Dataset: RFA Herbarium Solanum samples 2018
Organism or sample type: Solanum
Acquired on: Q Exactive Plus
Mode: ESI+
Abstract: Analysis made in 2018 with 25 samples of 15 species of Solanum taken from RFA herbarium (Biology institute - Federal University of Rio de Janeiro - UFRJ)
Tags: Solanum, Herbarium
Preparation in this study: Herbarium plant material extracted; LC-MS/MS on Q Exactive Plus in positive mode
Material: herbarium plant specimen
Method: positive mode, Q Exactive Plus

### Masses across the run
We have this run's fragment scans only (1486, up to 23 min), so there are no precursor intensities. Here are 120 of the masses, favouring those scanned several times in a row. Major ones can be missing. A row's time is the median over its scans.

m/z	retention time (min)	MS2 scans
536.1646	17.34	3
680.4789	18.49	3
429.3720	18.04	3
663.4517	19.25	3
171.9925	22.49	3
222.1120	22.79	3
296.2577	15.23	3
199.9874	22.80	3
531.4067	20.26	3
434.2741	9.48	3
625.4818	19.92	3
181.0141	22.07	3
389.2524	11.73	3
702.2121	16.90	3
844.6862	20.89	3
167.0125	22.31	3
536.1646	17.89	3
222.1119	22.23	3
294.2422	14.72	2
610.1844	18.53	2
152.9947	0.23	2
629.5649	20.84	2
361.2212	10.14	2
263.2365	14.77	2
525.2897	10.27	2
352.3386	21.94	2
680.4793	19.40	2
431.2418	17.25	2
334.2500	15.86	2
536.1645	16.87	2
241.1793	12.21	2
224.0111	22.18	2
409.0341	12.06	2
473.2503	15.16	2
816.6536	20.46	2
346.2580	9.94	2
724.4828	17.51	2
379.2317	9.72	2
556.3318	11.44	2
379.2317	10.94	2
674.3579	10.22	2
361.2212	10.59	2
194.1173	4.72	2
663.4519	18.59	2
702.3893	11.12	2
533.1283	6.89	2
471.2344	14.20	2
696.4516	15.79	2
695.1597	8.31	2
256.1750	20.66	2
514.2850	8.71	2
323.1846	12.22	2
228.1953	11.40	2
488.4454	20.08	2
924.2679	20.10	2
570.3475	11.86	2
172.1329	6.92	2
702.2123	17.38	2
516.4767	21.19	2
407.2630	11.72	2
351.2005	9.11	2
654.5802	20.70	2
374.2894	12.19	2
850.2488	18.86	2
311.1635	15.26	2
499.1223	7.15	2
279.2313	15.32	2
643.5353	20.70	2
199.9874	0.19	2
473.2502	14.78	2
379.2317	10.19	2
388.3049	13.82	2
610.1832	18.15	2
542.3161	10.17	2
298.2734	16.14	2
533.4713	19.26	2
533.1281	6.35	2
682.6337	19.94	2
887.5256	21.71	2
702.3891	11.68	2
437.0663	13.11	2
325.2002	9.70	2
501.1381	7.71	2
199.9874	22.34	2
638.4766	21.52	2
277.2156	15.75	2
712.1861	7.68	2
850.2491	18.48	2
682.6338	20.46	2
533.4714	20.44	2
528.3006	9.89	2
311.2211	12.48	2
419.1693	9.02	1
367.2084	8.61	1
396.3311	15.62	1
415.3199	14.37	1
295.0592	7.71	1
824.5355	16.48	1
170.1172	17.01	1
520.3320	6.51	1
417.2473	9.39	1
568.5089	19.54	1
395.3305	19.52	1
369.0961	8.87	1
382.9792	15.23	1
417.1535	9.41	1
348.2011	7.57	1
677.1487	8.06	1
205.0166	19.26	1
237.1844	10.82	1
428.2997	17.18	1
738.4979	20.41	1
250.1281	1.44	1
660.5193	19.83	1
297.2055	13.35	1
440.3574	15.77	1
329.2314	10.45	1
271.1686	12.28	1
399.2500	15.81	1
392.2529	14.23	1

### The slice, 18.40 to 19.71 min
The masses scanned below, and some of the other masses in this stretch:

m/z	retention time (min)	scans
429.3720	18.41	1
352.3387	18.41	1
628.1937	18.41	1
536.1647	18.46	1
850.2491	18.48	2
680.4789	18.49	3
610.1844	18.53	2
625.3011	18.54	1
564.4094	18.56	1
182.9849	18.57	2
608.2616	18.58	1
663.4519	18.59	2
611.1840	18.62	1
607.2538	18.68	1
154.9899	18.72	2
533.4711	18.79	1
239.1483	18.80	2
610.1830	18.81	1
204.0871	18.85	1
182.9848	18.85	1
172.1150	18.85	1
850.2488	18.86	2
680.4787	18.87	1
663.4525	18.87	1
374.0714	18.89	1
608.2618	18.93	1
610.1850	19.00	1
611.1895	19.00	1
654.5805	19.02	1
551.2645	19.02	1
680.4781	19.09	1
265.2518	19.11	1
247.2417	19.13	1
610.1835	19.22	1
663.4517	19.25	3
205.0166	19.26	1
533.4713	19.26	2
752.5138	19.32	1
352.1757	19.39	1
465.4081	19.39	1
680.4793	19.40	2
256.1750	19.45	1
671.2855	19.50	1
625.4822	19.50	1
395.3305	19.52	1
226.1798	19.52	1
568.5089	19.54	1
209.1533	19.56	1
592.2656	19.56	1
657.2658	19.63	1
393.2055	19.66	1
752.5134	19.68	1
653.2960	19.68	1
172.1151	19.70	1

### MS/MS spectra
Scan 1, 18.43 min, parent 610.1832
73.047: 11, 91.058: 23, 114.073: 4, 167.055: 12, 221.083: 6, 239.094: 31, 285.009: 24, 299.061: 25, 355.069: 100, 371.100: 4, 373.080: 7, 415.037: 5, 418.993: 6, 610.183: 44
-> Reads as siloxane background ion. (p = 0.95)

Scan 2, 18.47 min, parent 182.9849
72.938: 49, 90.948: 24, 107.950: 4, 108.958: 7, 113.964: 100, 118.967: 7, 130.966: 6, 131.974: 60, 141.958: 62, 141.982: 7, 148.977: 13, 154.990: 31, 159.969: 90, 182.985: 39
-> Reads as inorganic or metal-containing ion. (p = 0.80)

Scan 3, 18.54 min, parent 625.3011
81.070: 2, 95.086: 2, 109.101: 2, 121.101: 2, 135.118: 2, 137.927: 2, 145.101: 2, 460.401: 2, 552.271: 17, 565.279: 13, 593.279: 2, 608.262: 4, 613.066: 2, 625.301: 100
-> Precursor loses C2H4O2 to 565.279. Small ions: 145.101 C11H13+, 121.101 C9H13+, 109.101 C8H13+, 95.086 C7H11+, 81.070 C6H9+.

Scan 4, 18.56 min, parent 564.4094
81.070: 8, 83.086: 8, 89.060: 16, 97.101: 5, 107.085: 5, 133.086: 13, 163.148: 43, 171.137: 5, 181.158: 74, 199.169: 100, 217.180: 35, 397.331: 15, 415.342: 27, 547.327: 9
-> Assigned product ions: 415.342 C24H47O5+, 217.180 C12H25O3+, 199.169 C12H23O2+, 181.158 C12H21O+, 163.148 C12H19+, 89.060 C4H9O2+. Best ion formula, uncertain: C29H58NO9+. (p = 0.81)

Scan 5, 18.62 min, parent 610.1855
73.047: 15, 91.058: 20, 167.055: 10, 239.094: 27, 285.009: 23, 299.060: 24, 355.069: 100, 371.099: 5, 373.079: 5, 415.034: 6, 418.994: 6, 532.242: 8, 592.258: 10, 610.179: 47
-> Reads as siloxane background ion. (p = 0.95)

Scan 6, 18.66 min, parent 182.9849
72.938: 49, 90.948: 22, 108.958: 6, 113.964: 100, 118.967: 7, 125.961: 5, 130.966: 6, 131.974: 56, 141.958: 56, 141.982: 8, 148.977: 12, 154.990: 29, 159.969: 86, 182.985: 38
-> Reads as inorganic or metal-containing ion. (p = 0.80)

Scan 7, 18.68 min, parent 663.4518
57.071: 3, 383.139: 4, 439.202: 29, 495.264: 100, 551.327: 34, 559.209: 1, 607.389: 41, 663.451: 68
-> Fragments: 607.389 C38H56O4P+, 495.264 C30H40O4P+. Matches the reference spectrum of Tris(2,4-di-tert-butylphenyl)phosphate. Formula C42H63O4P, ion [M+H]+, structure CC(C)(C)c1ccc(OP(=O)(Oc2ccc(C(C)(C)C)cc2C(C)(C)C)Oc2ccc(C(C)(C)C)cc2C(C)(C)C)c(C(C)(C)C)c1. Class: Organic phosphoric acids and derivatives.

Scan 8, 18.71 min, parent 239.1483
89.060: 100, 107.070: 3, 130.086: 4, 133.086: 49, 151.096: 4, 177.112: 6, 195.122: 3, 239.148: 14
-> Peaks explained: 177.112 C8H17O4+, 133.086 C6H13O3+, 89.060 C4H9O2+. Likely pentaethylene glycol, OCCOCCOCCOCCOCCO (C10H22O6, [M+H]+). (p = 0.90). Class: Organooxygen compounds.
Possible structures for C10H22O6 [M+H]+ (probability): 0.90 pentaethylene glycol, OCCOCCOCCOCCOCCO | 0.10 not listed

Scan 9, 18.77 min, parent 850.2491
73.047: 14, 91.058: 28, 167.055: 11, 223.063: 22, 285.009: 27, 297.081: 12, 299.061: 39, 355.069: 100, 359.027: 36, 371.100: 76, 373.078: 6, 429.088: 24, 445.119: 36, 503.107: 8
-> Reads as siloxane background ion. (p = 0.95)

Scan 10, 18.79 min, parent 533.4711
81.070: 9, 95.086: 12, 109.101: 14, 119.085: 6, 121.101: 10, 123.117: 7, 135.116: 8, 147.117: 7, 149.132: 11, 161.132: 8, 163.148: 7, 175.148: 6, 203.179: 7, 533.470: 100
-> Assigned ions: 109.101 C8H13+, 95.086 C7H11+. The ion is best explained as C38H61O+.

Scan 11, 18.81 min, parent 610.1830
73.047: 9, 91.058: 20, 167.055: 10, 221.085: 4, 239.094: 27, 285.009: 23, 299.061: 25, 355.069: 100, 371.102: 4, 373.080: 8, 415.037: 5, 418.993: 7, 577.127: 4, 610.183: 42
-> Reads as siloxane background ion. (p = 0.95)

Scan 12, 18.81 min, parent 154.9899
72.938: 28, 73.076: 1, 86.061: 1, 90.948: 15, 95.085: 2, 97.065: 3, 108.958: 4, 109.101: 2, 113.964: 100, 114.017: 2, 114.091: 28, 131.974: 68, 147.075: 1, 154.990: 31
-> Reads as inorganic or metal-containing ion. (p = 0.80)

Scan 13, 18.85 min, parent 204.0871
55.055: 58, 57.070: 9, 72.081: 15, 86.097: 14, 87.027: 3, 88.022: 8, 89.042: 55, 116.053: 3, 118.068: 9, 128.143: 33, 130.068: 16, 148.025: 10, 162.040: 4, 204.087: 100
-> Composition C9H18NS2+; not identified further. (p = 0.94)

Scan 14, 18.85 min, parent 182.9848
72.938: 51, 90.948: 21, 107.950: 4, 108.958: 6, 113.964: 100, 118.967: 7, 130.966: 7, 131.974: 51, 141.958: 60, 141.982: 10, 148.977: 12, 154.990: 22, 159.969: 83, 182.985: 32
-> Reads as inorganic or metal-containing ion. (p = 0.80)

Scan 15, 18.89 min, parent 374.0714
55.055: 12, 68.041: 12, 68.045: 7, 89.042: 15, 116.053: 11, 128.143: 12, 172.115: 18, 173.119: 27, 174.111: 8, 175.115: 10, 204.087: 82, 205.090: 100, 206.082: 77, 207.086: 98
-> Small ions: 128.143 C8H18N+.

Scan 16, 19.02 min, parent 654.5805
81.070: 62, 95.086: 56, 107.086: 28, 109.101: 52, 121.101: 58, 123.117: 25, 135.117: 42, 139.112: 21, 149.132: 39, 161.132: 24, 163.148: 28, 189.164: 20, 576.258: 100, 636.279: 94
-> Peaks explained: 121.101 C9H13+, 95.086 C7H11+, 81.070 C6H9+. Best ion formula, uncertain: C43H76NO3+. (p = 0.61)

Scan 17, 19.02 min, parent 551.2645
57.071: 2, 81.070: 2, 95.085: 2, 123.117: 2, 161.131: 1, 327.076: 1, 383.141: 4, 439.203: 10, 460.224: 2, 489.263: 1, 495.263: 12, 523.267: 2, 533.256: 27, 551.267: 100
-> Fragment formulas: 495.263 C32H35N2O3+, 95.085 C7H11+. Best ion formula, uncertain: C33H35N4O4+.

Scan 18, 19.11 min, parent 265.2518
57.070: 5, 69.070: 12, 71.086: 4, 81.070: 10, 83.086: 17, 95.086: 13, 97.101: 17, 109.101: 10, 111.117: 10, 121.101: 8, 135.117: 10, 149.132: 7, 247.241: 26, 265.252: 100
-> Neutral losses: H2O (water) to 247.241. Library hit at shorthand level: FA 18:1 | C18H34O2 | [M+H-H2O]+. The chain is known only by its carbons and double bonds.

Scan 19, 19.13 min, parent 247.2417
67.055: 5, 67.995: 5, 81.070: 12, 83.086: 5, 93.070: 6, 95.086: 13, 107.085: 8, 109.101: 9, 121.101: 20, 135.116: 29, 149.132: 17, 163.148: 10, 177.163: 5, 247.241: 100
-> Comes out with scan 18, and the two masses fit one molecule, C18H34O2, as [M+H-H2O]+ there and [M+H-2H2O]+ here. The ion is then C18H31+.

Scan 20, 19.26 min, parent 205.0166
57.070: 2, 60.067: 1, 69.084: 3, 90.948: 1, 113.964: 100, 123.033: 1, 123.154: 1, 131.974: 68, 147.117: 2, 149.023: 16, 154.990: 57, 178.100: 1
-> Reads as inorganic or metal-containing ion. (p = 0.80)

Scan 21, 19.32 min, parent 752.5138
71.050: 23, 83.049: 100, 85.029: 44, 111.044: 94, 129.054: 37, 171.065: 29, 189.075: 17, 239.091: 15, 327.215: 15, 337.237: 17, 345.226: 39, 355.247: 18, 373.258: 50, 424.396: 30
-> Best ion formula, uncertain: C38H74NO13+. (p = 0.80)

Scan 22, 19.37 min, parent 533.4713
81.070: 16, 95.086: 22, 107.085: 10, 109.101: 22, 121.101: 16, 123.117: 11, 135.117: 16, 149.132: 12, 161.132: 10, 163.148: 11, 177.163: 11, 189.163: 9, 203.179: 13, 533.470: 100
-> Assigned ions: 121.101 C9H13+, 109.101 C8H13+, 95.086 C7H11+. Precursor ion composition C38H61O+; no structure assigned.

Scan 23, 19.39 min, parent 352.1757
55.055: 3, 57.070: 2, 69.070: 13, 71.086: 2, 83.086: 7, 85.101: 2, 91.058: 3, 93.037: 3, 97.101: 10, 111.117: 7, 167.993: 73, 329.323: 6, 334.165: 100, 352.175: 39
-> Peaks explained: 334.165 C19H28NS2+, 167.993 C7H6NS2+, 97.101 C7H13+, 69.070 C5H9+. Likely formula C19H29NOS2 ([M+H]+, ion C19H30NOS2+). (p = 0.94). Class: Benzothiazoles.
Possible structures for C19H29NOS2 [M+H]+ (probability): 0.47 1-(1,3-benzothiazol-2-ylsulfanyl)dodecan-2-ol, CCCCCCCCCCC(O)CSc1nc2ccccc2s1 | 0.03 CCCCCCCCCC(C)(O)CSc1nc2ccccc2s1 (in silico) | 0.50 not listed

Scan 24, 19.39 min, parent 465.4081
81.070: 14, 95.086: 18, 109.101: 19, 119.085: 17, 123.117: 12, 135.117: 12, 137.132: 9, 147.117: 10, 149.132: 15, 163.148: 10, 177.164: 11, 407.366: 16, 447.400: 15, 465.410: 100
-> Best ion formula, uncertain: C33H53O+. This ion alone may not settle the call. (p = 0.90)

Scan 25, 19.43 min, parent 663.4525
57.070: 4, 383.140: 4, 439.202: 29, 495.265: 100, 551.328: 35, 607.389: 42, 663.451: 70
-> Neutral losses: C4H8 (butene) to 607.389. C42H63O4P, seen as [M+H]+. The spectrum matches Tris(2,4-di-tert-butylphenyl)phosphate, CC(C)(C)c1ccc(OP(=O)(Oc2ccc(C(C)(C)C)cc2C(C)(C)C)Oc2ccc(C(C)(C)C)cc2C(C)(C)C)c(C(C)(C)C)c1 (MSI level 2). Regioisomers cannot be ruled out by MS2. Belongs to Organic acids and derivatives > Organic phosphoric acids and derivatives.

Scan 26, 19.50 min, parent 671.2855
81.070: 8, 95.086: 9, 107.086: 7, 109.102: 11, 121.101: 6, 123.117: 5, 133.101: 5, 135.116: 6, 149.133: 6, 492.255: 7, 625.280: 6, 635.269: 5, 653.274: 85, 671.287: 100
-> Assigned ions: 653.274 C40H37N4O5+, 149.133 C11H17+, 109.102 C8H13+, 107.086 C8H11+, 95.086 C7H11+, 81.070 C6H9+. Best ion formula, uncertain: C40H39N4O6+. (p = 0.74).
Possible structures for C40H38N4O6 [M+H]+ (probability): 0.08 Cc1cc2c(c(O)c1-c1c(C)cc3c(c1O)C(=CNc1cccnc1)C(=O)C(O)=C3C(C)C)C(=CNc1cccnc1)C(=O)C(O)=C2C(C)C | 0.06 O=C(O)CCCOc1cccc(-c2c3nc(cc4ccc([nH]4)c(-c4cccc(OCCCC(=O)O)c4)c4nc(cc5ccc2[nH]5)CC4)CC3)c1 | 0.86 not listed

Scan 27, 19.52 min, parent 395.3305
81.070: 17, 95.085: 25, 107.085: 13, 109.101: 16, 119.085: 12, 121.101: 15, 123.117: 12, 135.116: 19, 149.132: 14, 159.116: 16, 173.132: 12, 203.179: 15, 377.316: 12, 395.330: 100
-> Composition C28H43O+; not identified further. (p = 1.00)

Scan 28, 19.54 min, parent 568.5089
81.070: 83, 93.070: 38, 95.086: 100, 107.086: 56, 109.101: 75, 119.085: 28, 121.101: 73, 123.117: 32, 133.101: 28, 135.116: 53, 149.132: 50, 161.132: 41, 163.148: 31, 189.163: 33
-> Assigned product ions: 95.086 C7H11+, 81.070 C6H9+. Likely formula C38H62O2 ([M+NH4]+, ion C38H66NO2+). (p = 0.80)

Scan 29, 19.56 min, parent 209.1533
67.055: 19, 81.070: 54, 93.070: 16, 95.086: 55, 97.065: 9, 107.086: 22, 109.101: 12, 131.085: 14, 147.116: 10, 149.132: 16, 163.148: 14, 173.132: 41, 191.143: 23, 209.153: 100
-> Composition C13H21O2+; not identified further. (p = 1.00)

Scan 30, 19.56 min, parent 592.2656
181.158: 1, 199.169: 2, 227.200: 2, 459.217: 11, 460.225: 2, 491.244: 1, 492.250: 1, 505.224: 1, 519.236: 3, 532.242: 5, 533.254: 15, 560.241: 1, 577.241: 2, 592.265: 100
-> Precursor loses C5H8O4 to 460.225.

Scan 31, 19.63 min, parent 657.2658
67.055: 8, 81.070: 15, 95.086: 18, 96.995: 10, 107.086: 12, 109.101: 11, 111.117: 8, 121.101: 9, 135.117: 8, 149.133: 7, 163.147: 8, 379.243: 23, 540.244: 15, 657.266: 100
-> Small ions: 121.101 C9H13+, 109.101 C8H13+, 107.086 C8H11+, 95.086 C7H11+, 81.070 C6H9+.

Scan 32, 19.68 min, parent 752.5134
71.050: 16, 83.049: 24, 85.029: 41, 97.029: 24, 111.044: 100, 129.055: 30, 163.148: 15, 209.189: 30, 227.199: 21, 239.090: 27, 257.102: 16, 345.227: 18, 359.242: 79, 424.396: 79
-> Fragment formulas: 359.242 C19H35O6+, 239.090 C12H15O5+, 209.189 C14H25O+, 129.055 C6H9O3+, 111.044 C6H7O2+, 85.029 C4H5O2+. Likely formula C38H70O13 ([M+NH4]+, ion C38H74NO13+). (p = 0.99)

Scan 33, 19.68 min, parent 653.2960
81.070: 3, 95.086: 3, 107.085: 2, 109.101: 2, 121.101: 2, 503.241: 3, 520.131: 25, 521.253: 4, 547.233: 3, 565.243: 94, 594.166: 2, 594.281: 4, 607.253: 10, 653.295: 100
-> Ranked ion formulas (unconfirmed): C36H45O11+ 0.09. Precursor loses C2H6O to 607.253.

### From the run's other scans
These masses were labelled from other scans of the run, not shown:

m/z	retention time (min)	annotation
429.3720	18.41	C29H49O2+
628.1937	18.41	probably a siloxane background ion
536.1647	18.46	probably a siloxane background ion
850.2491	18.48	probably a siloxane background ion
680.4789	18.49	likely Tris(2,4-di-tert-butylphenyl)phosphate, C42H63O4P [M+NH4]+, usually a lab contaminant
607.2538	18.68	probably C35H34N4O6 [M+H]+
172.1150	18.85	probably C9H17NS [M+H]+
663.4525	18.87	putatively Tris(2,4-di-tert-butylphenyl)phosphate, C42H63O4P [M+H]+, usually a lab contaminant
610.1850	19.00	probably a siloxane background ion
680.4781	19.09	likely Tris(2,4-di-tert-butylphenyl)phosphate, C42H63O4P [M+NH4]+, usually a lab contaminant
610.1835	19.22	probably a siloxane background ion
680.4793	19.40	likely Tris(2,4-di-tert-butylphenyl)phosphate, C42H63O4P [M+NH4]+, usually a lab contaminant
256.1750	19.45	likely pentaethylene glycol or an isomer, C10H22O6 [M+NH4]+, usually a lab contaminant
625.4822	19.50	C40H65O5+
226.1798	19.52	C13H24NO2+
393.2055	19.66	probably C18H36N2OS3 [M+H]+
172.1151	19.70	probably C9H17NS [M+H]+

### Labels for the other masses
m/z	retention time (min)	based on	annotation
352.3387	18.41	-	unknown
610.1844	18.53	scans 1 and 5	probably a siloxane background ion
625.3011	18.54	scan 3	unknown
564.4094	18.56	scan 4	tentatively C29H58NO9+
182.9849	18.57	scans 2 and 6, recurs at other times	probably an inorganic or metal-containing ion (perhaps background, or a peak's tail)
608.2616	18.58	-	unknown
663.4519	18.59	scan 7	putatively Tris(2,4-di-tert-butylphenyl)phosphate, C42H63O4P [M+H]+, usually a lab contaminant
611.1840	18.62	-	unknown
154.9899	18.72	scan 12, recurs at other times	probably an inorganic or metal-containing ion (perhaps background, or a peak's tail)
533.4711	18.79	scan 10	C38H61O+
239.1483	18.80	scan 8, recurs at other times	likely pentaethylene glycol, C10H22O6 [M+H]+, usually a lab contaminant (perhaps background, or a peak's tail)
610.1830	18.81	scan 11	probably a siloxane background ion
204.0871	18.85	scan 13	C9H18NS2+
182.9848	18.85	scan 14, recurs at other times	probably an inorganic or metal-containing ion (perhaps background, or a peak's tail)
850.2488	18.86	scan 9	probably a siloxane background ion
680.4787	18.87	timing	probably [M+NH4]+ of the molecule that gives 663.4525 (putatively Tris(2,4-di-tert-butylphenyl)phosphate), usually a lab contaminant
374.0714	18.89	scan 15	unknown
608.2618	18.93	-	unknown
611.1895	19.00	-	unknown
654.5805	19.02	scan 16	tentatively C43H76NO3+
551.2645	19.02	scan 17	tentatively C33H35N4O4+
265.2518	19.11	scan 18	putatively FA 18:1, C18H34O2 [M+H-H2O]+
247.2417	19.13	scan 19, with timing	probably [M+H-2H2O]+ of the molecule that gives 265.2518 (putatively FA 18:1)
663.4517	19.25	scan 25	putatively Tris(2,4-di-tert-butylphenyl)phosphate, C42H63O4P [M+H]+, usually a lab contaminant
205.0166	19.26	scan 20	probably an inorganic or metal-containing ion
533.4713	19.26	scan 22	C38H61O+
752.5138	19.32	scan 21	tentatively C38H74NO13+
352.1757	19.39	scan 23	probably C19H29NOS2 [M+H]+
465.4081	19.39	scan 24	tentatively C33H53O+
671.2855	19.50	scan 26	tentatively C40H39N4O6+
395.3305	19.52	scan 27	C28H43O+
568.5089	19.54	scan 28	probably C38H62O2 [M+NH4]+
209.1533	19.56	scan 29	C13H21O2+
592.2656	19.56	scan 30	unknown
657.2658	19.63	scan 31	unknown
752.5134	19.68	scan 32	probably C38H70O13 [M+NH4]+
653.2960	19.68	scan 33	unknown

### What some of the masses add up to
- At 18.87 min, 2 masses probably come from one molecule, putatively Tris(2,4-di-tert-butylphenyl)phosphate (C42H63O4P), usually a lab contaminant: 663.4525 [M+H]+ and 680.4787 [M+NH4]+.
- At 19.11 min, 2 masses probably come from one molecule, putatively FA 18:1 (C18H34O2): 265.2518 [M+H-H2O]+ and 247.2417 [M+H-2H2O]+.